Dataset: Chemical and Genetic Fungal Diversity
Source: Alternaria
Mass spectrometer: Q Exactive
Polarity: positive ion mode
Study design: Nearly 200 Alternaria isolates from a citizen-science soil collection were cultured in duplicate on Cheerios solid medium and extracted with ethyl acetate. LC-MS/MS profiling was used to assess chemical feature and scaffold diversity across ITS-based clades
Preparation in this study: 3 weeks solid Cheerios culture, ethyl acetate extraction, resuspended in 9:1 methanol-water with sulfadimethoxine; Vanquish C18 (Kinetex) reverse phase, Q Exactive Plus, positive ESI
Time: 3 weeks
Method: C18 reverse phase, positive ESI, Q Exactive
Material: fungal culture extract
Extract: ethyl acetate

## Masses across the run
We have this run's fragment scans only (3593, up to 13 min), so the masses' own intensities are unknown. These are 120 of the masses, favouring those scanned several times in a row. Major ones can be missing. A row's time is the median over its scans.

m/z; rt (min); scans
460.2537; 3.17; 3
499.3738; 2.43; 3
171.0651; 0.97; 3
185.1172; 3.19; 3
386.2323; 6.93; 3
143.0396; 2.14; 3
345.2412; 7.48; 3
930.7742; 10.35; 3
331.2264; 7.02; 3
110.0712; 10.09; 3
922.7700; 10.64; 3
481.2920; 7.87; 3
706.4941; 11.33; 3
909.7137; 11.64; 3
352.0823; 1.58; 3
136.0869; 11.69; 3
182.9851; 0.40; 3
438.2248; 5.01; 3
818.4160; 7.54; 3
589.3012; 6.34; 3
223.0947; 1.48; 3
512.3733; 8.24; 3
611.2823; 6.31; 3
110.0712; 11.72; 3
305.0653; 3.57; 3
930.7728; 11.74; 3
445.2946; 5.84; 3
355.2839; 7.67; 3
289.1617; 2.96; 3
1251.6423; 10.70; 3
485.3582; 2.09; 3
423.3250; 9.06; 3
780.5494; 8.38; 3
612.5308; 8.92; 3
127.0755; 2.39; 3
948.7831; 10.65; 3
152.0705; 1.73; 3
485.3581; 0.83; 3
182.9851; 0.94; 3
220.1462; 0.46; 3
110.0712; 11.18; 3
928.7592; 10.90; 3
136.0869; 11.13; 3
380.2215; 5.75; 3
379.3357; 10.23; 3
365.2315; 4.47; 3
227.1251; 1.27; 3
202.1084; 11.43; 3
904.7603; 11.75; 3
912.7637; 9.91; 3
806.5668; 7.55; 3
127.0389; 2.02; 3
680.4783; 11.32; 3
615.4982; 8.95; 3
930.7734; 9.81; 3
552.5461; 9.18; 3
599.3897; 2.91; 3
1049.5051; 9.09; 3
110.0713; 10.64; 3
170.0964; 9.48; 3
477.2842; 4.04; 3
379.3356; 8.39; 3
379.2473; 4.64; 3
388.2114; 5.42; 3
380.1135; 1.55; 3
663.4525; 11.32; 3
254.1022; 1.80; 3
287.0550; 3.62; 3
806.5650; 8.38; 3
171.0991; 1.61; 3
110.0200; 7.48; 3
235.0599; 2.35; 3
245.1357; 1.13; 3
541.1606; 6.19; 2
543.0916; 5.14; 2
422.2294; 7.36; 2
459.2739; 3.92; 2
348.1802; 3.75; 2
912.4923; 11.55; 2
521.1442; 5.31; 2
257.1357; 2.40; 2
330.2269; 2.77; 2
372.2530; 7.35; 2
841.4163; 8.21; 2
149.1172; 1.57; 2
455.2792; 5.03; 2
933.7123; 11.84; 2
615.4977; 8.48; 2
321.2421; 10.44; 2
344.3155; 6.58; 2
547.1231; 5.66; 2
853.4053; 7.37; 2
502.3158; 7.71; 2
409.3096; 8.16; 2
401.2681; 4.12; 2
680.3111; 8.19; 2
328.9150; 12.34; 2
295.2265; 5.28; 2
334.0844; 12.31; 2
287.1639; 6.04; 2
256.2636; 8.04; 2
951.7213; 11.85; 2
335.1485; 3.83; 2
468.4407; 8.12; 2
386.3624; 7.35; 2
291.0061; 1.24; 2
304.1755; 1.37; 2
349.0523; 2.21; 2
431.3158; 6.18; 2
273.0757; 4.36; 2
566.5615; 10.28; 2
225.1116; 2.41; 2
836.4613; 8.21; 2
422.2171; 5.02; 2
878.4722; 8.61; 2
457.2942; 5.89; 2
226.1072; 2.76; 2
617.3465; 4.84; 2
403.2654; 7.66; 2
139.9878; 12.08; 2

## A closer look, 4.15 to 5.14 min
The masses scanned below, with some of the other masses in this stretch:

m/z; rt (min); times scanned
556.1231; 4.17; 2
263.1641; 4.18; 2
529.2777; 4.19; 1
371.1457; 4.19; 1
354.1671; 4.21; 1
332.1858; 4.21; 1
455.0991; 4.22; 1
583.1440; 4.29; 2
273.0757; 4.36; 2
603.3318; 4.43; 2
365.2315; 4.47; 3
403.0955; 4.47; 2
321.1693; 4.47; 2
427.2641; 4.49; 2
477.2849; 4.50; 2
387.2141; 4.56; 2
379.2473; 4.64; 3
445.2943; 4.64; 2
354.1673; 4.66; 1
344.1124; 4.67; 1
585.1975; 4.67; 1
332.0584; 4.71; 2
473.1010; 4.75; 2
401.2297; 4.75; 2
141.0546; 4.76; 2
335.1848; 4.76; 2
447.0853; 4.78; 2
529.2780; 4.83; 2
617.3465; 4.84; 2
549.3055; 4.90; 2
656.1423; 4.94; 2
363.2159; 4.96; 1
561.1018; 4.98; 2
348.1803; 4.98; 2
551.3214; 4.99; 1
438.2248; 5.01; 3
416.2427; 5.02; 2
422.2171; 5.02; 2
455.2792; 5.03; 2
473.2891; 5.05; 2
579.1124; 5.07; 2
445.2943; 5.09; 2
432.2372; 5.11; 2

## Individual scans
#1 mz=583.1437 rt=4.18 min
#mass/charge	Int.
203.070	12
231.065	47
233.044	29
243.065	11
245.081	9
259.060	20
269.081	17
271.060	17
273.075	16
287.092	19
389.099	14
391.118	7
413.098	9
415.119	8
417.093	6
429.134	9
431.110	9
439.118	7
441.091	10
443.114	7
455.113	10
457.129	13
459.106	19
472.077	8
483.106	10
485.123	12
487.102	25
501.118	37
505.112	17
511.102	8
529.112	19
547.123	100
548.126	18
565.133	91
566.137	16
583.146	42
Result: Composition C29H27O13+; not identified further.
Peak assignments:
- 203.070 C12H11O3+
- 231.065 C13H11O4+
- 233.044 C12H9O5+
- 243.065 C14H11O4+
- 245.081 C14H13O4+
- 259.060 C14H11O5+
- 269.081 C16H13O4+
- 271.060 C15H11O5+
- 273.075 C15H13O5+
- 287.092 C16H15O5+
- 391.118 C23H19O6+
- 429.134 C26H21O6+
- 439.118 C27H19O6+
- 455.113 C27H19O7+
- 457.129 C27H21O7+
- 459.106 C26H19O8+
- 483.106 C28H19O8+
- 485.123 C28H21O8+
- 487.102 C27H19O9+
- 501.118 C28H21O9+
- 505.112 C27H21O10+ loss of C2H6O3
- 511.102 C29H19O9+
- 529.112 C29H21O10+ loss of 3 H2O
- 547.123 C29H23O11+ loss of 2 H2O
- 565.133 C29H25O12+ loss of H2O
- 583.146 precursor

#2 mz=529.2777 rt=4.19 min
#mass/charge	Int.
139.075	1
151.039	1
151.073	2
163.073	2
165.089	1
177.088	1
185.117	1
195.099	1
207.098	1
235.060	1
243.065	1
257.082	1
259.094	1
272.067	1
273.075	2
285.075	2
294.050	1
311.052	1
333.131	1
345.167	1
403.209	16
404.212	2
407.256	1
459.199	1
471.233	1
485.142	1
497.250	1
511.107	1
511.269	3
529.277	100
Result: Tentative composition C28H42NaO8+.
Peak assignments:
- 151.039 C8H7O3+
- 151.073 C7H12NaO2+
- 163.073 C8H12NaO2+
- 165.089 C8H14NaO2+
- 177.088 C9H14NaO2+
- 185.117 C10H17O3+
- 195.099 C9H16NaO3+
- 207.098 C10H16NaO3+
- 235.060 C12H11O5+
- 243.065 C14H11O4+
- 259.094 C13H16NaO4+
- 273.075 C15H13O5+
- 285.075 C16H13O5+
- 333.131 C16H22NaO6+
- 345.167 C18H26NaO5+
- 403.209 C21H32NaO6+
- 407.256 C25H36NaO3+
- 459.199 C23H32NaO8+ loss of C5H10
- 497.250 C27H38NaO7+ loss of CH4O
- 529.277 precursor

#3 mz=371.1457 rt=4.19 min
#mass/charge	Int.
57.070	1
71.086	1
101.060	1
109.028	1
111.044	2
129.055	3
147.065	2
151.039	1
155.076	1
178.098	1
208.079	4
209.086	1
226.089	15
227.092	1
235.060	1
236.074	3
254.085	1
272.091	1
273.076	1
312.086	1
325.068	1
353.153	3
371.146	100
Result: Composition C19H24NaO6+; not identified further. A better scan would help confirm this.

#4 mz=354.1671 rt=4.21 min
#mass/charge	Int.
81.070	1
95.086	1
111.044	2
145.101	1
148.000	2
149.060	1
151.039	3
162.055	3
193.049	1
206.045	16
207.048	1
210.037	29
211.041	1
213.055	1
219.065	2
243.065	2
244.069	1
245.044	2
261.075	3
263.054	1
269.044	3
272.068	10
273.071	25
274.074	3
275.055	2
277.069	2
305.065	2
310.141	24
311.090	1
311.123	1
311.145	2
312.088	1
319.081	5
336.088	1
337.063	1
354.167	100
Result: Composition C19H25NNaO4+; not identified further. A better scan would help confirm this.

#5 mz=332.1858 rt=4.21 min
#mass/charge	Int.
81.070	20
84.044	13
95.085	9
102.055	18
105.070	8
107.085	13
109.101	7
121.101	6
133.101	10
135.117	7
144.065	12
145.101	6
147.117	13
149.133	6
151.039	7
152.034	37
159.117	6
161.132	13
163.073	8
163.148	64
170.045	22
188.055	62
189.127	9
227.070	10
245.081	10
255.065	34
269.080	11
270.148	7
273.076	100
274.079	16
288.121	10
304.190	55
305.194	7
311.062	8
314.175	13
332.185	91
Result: Composition C19H26NO4+; not identified further.
Peak assignments:
- 81.070 C6H9+
- 84.044 C4H6NO+
- 95.085 C7H11+
- 102.055 C4H8NO2+
- 105.070 C8H9+
- 107.085 C8H11+
- 109.101 C8H13+
- 121.101 C9H13+
- 133.101 C10H13+
- 135.117 C10H15+
- 144.065 C6H10NO3+
- 145.101 C11H13+
- 147.117 C11H15+
- 149.133 C11H17+
- 151.039 C8H7O3+
- 152.034 C7H6NO3+
- 159.117 C12H15+
- 161.132 C12H17+
- 163.148 C12H19+
- 170.045 C7H8NO4+
- 189.127 C13H17O+
- 245.081 C14H13O4+ loss of C5H13N
- 270.148 C17H20NO2+ loss of C2H6O2
- 304.190 C18H26NO3+ loss of CO
- 314.175 C19H24NO3+ loss of H2O
- 332.185 precursor

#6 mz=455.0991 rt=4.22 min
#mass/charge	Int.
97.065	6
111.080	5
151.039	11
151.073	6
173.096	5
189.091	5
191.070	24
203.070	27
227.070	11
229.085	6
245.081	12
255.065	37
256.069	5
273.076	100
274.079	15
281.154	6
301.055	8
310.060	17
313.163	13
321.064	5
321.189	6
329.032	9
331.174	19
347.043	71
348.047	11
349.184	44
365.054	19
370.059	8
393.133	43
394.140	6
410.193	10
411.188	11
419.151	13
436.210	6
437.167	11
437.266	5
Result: By mass alone: 111.080 C7H11O+, 97.065 C6H9O+.

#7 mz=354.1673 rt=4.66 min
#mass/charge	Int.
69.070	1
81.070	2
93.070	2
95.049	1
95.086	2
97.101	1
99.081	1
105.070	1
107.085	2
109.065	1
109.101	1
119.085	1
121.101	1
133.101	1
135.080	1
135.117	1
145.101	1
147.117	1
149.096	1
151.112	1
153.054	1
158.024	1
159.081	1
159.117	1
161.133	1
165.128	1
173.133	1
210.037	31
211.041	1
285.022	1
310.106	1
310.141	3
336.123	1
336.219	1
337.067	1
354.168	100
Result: Tentative composition C19H25NNaO4+. This ion alone may not settle the call.

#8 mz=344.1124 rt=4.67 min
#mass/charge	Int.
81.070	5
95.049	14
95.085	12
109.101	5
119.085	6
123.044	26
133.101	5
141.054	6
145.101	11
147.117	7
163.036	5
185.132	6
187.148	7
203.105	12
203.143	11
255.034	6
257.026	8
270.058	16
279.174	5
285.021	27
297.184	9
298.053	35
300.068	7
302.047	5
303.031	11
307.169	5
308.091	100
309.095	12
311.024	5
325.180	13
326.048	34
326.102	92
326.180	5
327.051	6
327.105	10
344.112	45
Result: Ion C18H18NO6+, likely [M+H]+ of C18H17NO6; structure open.
Peak assignments:
- 81.070 C6H9+
- 95.049 C6H7O+
- 95.085 C7H11+
- 109.101 C8H13+
- 119.085 C9H11+
- 123.044 C7H7O2+
- 133.101 C10H13+
- 141.054 C7H9O3+
- 145.101 C11H13+
- 308.091 C18H14NO4+ loss of 2 H2O
- 326.102 C18H16NO5+ loss of H2O
- 344.112 precursor

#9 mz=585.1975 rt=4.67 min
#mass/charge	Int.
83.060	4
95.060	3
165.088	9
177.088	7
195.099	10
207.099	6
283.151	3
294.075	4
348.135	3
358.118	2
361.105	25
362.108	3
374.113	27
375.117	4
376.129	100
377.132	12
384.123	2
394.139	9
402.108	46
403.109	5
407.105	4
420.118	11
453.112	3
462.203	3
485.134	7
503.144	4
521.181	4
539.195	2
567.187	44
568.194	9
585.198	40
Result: Ion C31H29N4O8+, likely [M+H]+ of C31H28N4O8; structure open.
Peak assignments:
- 83.060 C4H7N2+
- 361.105 C20H15N3O4+•
- 374.113 C21H16N3O4+
- 376.129 C21H18N3O4+
- 394.139 C21H20N3O5+
- 402.108 C22H16N3O5+
- 420.118 C22H18N3O6+
- 485.134 C27H21N2O7+
- 503.144 C27H23N2O8+ loss of C4H6N2
- 567.187 C31H27N4O7+ loss of H2O
- 585.198 precursor

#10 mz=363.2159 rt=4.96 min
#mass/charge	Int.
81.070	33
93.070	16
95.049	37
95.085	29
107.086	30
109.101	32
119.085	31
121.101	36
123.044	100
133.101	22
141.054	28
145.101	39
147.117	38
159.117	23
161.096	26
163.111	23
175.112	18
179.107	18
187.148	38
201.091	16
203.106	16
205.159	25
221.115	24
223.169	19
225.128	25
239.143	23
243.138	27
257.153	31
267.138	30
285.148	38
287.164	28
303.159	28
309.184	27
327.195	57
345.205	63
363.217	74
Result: Composition C21H31O5+; not identified further.
Peak assignments:
- 81.070 C6H9+
- 93.070 C7H9+
- 95.049 C6H7O+
- 95.085 C7H11+
- 107.086 C8H11+
- 109.101 C8H13+
- 119.085 C9H11+
- 121.101 C9H13+
- 123.044 C7H7O2+
- 133.101 C10H13+
- 141.054 C7H9O3+
- 145.101 C11H13+
- 147.117 C11H15+
- 159.117 C12H15+
- 161.096 C11H13O+
- 163.111 C11H15O+
- 175.112 C12H15O+
- 179.107 C11H15O2+
- 187.148 C14H19+
- 201.091 C13H13O2+
- 203.106 C13H15O2+
- 205.159 C14H21O+
- 223.169 C14H23O2+
- 243.138 C16H19O2+
- 257.153 C17H21O2+
- 267.138 C18H19O2+
- 285.148 C18H21O3+
- 287.164 C18H23O3+ loss of C3H8O2
- 303.159 C18H23O4+ loss of C3H8O
- 309.184 C21H25O2+ loss of 3 H2O
- 327.195 C21H27O3+ loss of 2 H2O
- 345.205 C21H29O4+ loss of H2O
- 363.217 precursor

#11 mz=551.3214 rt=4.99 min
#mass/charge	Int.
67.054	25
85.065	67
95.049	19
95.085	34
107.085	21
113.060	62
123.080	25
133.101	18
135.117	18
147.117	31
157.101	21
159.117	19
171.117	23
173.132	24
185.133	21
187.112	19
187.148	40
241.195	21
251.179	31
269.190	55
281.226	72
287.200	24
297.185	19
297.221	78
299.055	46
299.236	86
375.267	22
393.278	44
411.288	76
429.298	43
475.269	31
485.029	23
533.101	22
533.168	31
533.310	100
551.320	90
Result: Composition C30H47O9+; not identified further.
Peak assignments:
- 67.054 C5H7+
- 85.065 C5H9O+
- 95.049 C6H7O+
- 95.085 C7H11+
- 107.085 C8H11+
- 113.060 C6H9O2+
- 123.080 C8H11O+
- 133.101 C10H13+
- 135.117 C10H15+
- 147.117 C11H15+
- 157.101 C12H13+
- 159.117 C12H15+
- 171.117 C13H15+
- 173.132 C13H17+
- 185.133 C14H17+
- 187.112 C13H15O+
- 187.148 C14H19+
- 241.195 C18H25+
- 251.179 C19H23+
- 269.190 C19H25O+
- 281.226 C21H29+
- 287.200 C19H27O2+
- 297.185 C20H25O2+
- 297.221 C21H29O+
- 299.055 C16H11O6+
- 299.236 C21H31O+
- 375.267 C27H35O+
- 393.278 C27H37O2+
- 411.288 C27H39O3+
- 429.298 C27H41O4+
- 475.269 C27H39O7+ loss of C3H8O2
- 533.310 C30H45O8+ loss of H2O
- 551.320 precursor

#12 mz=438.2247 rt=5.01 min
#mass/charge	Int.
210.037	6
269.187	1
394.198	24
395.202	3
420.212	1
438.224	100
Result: Ion C24H33NNaO5+, likely [M+Na]+ of C24H33NO5; structure open.
Peak assignments:
- 210.037 C7H9NNaO5+
- 394.198 C22H29NNaO4+ loss of C2H4O
- 438.224 precursor

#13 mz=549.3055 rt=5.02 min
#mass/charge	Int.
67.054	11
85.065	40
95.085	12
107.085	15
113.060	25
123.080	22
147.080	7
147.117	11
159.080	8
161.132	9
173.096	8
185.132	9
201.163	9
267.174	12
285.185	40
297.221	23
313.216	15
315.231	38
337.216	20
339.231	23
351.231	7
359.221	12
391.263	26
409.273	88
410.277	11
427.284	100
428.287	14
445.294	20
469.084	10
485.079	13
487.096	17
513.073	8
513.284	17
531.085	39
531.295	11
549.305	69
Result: Tentative composition C30H45O9+.
Peak assignments:
- 67.054 C5H7+
- 85.065 C5H9O+
- 95.085 C7H11+
- 107.085 C8H11+
- 113.060 C6H9O2+
- 123.080 C8H11O+
- 147.080 C10H11O+
- 147.117 C11H15+
- 159.080 C11H11O+
- 161.132 C12H17+
- 173.096 C12H13O+
- 185.132 C14H17+
- 201.163 C15H21+
- 267.174 C19H23O+
- 285.185 C19H25O2+
- 297.221 C21H29O+
- 313.216 C21H29O2+
- 315.231 C21H31O2+
- 337.216 C23H29O2+
- 339.231 C23H31O2+
- 351.231 C24H31O2+
- 359.221 C22H31O4+
- 391.263 C27H35O2+
- 409.273 C27H37O3+
- 427.284 C27H39O4+
- 445.294 C27H41O5+
- 513.284 C30H41O7+ loss of 2 H2O
- 531.295 C30H43O8+ loss of H2O
- 549.305 precursor

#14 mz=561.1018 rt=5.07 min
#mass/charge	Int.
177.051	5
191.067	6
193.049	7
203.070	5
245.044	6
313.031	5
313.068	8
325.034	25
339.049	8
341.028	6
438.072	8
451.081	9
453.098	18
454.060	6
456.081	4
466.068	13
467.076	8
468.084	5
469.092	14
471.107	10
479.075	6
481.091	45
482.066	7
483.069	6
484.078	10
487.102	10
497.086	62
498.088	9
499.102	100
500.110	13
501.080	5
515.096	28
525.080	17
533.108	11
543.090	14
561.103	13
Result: Ion C29H21O12+, likely [M+H]+ of C29H20O12; structure open.
Peak assignments:
- 193.049 C10H9O4+
- 203.070 C12H11O3+
- 245.044 C13H9O5+
- 325.034 C17H9O7+
- 339.049 C18H11O7+
- 341.028 C17H9O8+
- 451.081 C27H15O7+
- 453.098 C27H17O7+
- 466.068 C27H14O8+•
- 467.076 C27H15O8+ loss of C2H6O4
- 469.092 C27H17O8+ loss of C2H4O4
- 471.107 C27H19O8+ loss of C2H2O4
- 479.075 C28H15O8+
- 481.091 C28H17O8+ loss of CH4O4
- 484.078 C27H16O9+•
- 487.102 C27H19O9+ loss of C2H2O3
- 497.086 C28H17O9+ loss of CH2O2 + H2O
- 499.102 C28H19O9+ loss of CH2O3
- 500.110 C28H20O9+•
- 501.080 C27H17O10+ loss of C2H4O2
- 515.096 C28H19O10+ loss of CH2O2
- 525.080 C29H17O10+ loss of 2 H2O
- 533.108 C28H21O11+ loss of CO
- 543.090 C29H19O11+ loss of H2O
- 561.103 precursor
Chance of each structure for C29H20O12 [M+H]+:
- Verrulactone E, COc1cc(O)c2c(c1)C1=CC(=O)C3(O)c4c(OC)cc(O)c5c(=O)oc6cc(O)c(O)c(c6c45)C3C1(C)OC2=O: 8%
- Alternarlactone B, COc1cc(O)c2c(c1)C1=CC(=O)C3(O)Oc4c(O)cc5oc(=O)c6c(O)cc(OC)cc6c5c4C3C1(C)OC2=O: 3%
- other: 89%

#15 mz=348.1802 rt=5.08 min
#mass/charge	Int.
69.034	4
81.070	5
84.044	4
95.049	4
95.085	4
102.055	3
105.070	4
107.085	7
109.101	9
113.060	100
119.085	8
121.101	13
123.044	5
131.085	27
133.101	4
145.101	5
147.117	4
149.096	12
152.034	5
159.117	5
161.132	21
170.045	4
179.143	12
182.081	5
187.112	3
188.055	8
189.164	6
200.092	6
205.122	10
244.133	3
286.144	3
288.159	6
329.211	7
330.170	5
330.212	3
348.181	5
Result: Composition C19H26NO5+; not identified further.
Peak assignments:
- 81.070 C6H9+
- 95.085 C7H11+
- 107.085 C8H11+
- 109.101 C8H13+
- 113.060 C6H9O2+
- 119.085 C9H11+
- 121.101 C9H13+
- 123.044 C7H7O2+
- 131.085 C10H11+
- 145.101 C11H13+
- 147.117 C11H15+
- 149.096 C10H13O+
- 152.034 C7H6NO3+
- 159.117 C12H15+
- 161.132 C12H17+
- 179.143 C12H19O+
- 182.081 C9H12NO3+
- 188.055 C7H10NO5+
- 189.164 C14H21+
- 200.092 C9H14NO4+
- 205.122 C13H17O2+
- 288.159 C17H22NO3+ loss of C2H4O2
- 330.170 C19H24NO4+ loss of H2O
- 348.181 precursor

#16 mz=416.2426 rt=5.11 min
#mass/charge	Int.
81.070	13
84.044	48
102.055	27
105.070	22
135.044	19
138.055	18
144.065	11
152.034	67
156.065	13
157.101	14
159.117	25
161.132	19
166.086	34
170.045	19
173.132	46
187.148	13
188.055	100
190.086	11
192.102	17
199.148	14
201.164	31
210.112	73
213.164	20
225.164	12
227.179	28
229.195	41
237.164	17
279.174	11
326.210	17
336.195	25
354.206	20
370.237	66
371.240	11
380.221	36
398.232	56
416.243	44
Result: Ion C24H34NO5+, likely [M+H]+ of C24H33NO5; structure open.
Peak assignments:
- 81.070 C6H9+
- 84.044 C4H6NO+
- 102.055 C4H8NO2+
- 105.070 C8H9+
- 135.044 C8H7O2+
- 138.055 C7H8NO2+
- 144.065 C6H10NO3+
- 152.034 C7H6NO3+
- 156.065 C7H10NO3+
- 157.101 C12H13+
- 159.117 C12H15+
- 161.132 C12H17+
- 166.086 C9H12NO2+
- 170.045 C7H8NO4+
- 173.132 C13H17+
- 187.148 C14H19+
- 188.055 C7H10NO5+
- 190.086 C11H12NO2+
- 192.102 C11H14NO2+
- 199.148 C15H19+
- 201.164 C15H21+
- 210.112 C11H16NO3+
- 213.164 C16H21+
- 225.164 C17H21+
- 227.179 C17H23+
- 229.195 C17H25+
- 237.164 C18H21+
- 279.174 C20H23O+
- 326.210 C21H28NO2+ loss of C3H6O3
- 336.195 C22H26NO2+
- 354.206 C22H28NO3+ loss of C2H6O2
- 370.237 C23H32NO3+ loss of CH2O2
- 380.221 C24H30NO3+ loss of 2 H2O
- 398.232 C24H32NO4+ loss of H2O
- 416.243 precursor

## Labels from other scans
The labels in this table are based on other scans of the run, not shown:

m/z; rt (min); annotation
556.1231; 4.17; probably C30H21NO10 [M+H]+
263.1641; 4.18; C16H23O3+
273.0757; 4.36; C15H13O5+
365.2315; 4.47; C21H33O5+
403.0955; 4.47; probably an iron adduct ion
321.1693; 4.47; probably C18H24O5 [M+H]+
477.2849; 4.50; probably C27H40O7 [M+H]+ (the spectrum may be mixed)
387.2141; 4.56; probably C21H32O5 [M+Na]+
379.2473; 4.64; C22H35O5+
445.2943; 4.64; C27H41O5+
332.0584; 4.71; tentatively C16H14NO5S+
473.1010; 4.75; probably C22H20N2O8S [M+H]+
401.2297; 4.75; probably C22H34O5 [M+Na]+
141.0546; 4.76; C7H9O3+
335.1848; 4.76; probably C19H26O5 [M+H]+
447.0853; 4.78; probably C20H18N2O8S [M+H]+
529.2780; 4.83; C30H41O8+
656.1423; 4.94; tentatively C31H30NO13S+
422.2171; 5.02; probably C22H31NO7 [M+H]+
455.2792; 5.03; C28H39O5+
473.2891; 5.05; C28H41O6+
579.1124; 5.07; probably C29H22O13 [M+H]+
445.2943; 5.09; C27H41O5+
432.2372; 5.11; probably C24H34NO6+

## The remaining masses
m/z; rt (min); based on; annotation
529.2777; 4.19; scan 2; tentatively C28H42NaO8+
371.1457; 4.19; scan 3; probably C19H24NaO6+
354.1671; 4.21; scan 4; probably C19H25NNaO4+
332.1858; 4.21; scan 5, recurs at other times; C19H26NO4+ (perhaps background, or a peak's tail)
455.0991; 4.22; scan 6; unknown
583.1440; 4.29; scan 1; C29H27O13+
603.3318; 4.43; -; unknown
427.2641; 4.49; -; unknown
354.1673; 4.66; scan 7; tentatively C19H25NNaO4+
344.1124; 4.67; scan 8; probably C18H17NO6 [M+H]+
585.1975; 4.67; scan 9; probably C31H28N4O8 [M+H]+
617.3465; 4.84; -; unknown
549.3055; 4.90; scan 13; tentatively C30H45O9+
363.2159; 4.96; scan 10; C21H31O5+
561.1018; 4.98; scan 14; probably C29H20O12 [M+H]+
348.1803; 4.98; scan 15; C19H26NO5+
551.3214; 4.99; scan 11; C30H47O9+
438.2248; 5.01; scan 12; probably C24H33NO5 [M+Na]+
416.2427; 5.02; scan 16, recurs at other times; probably C24H33NO5 [M+H]+ (perhaps background, or a peak's tail)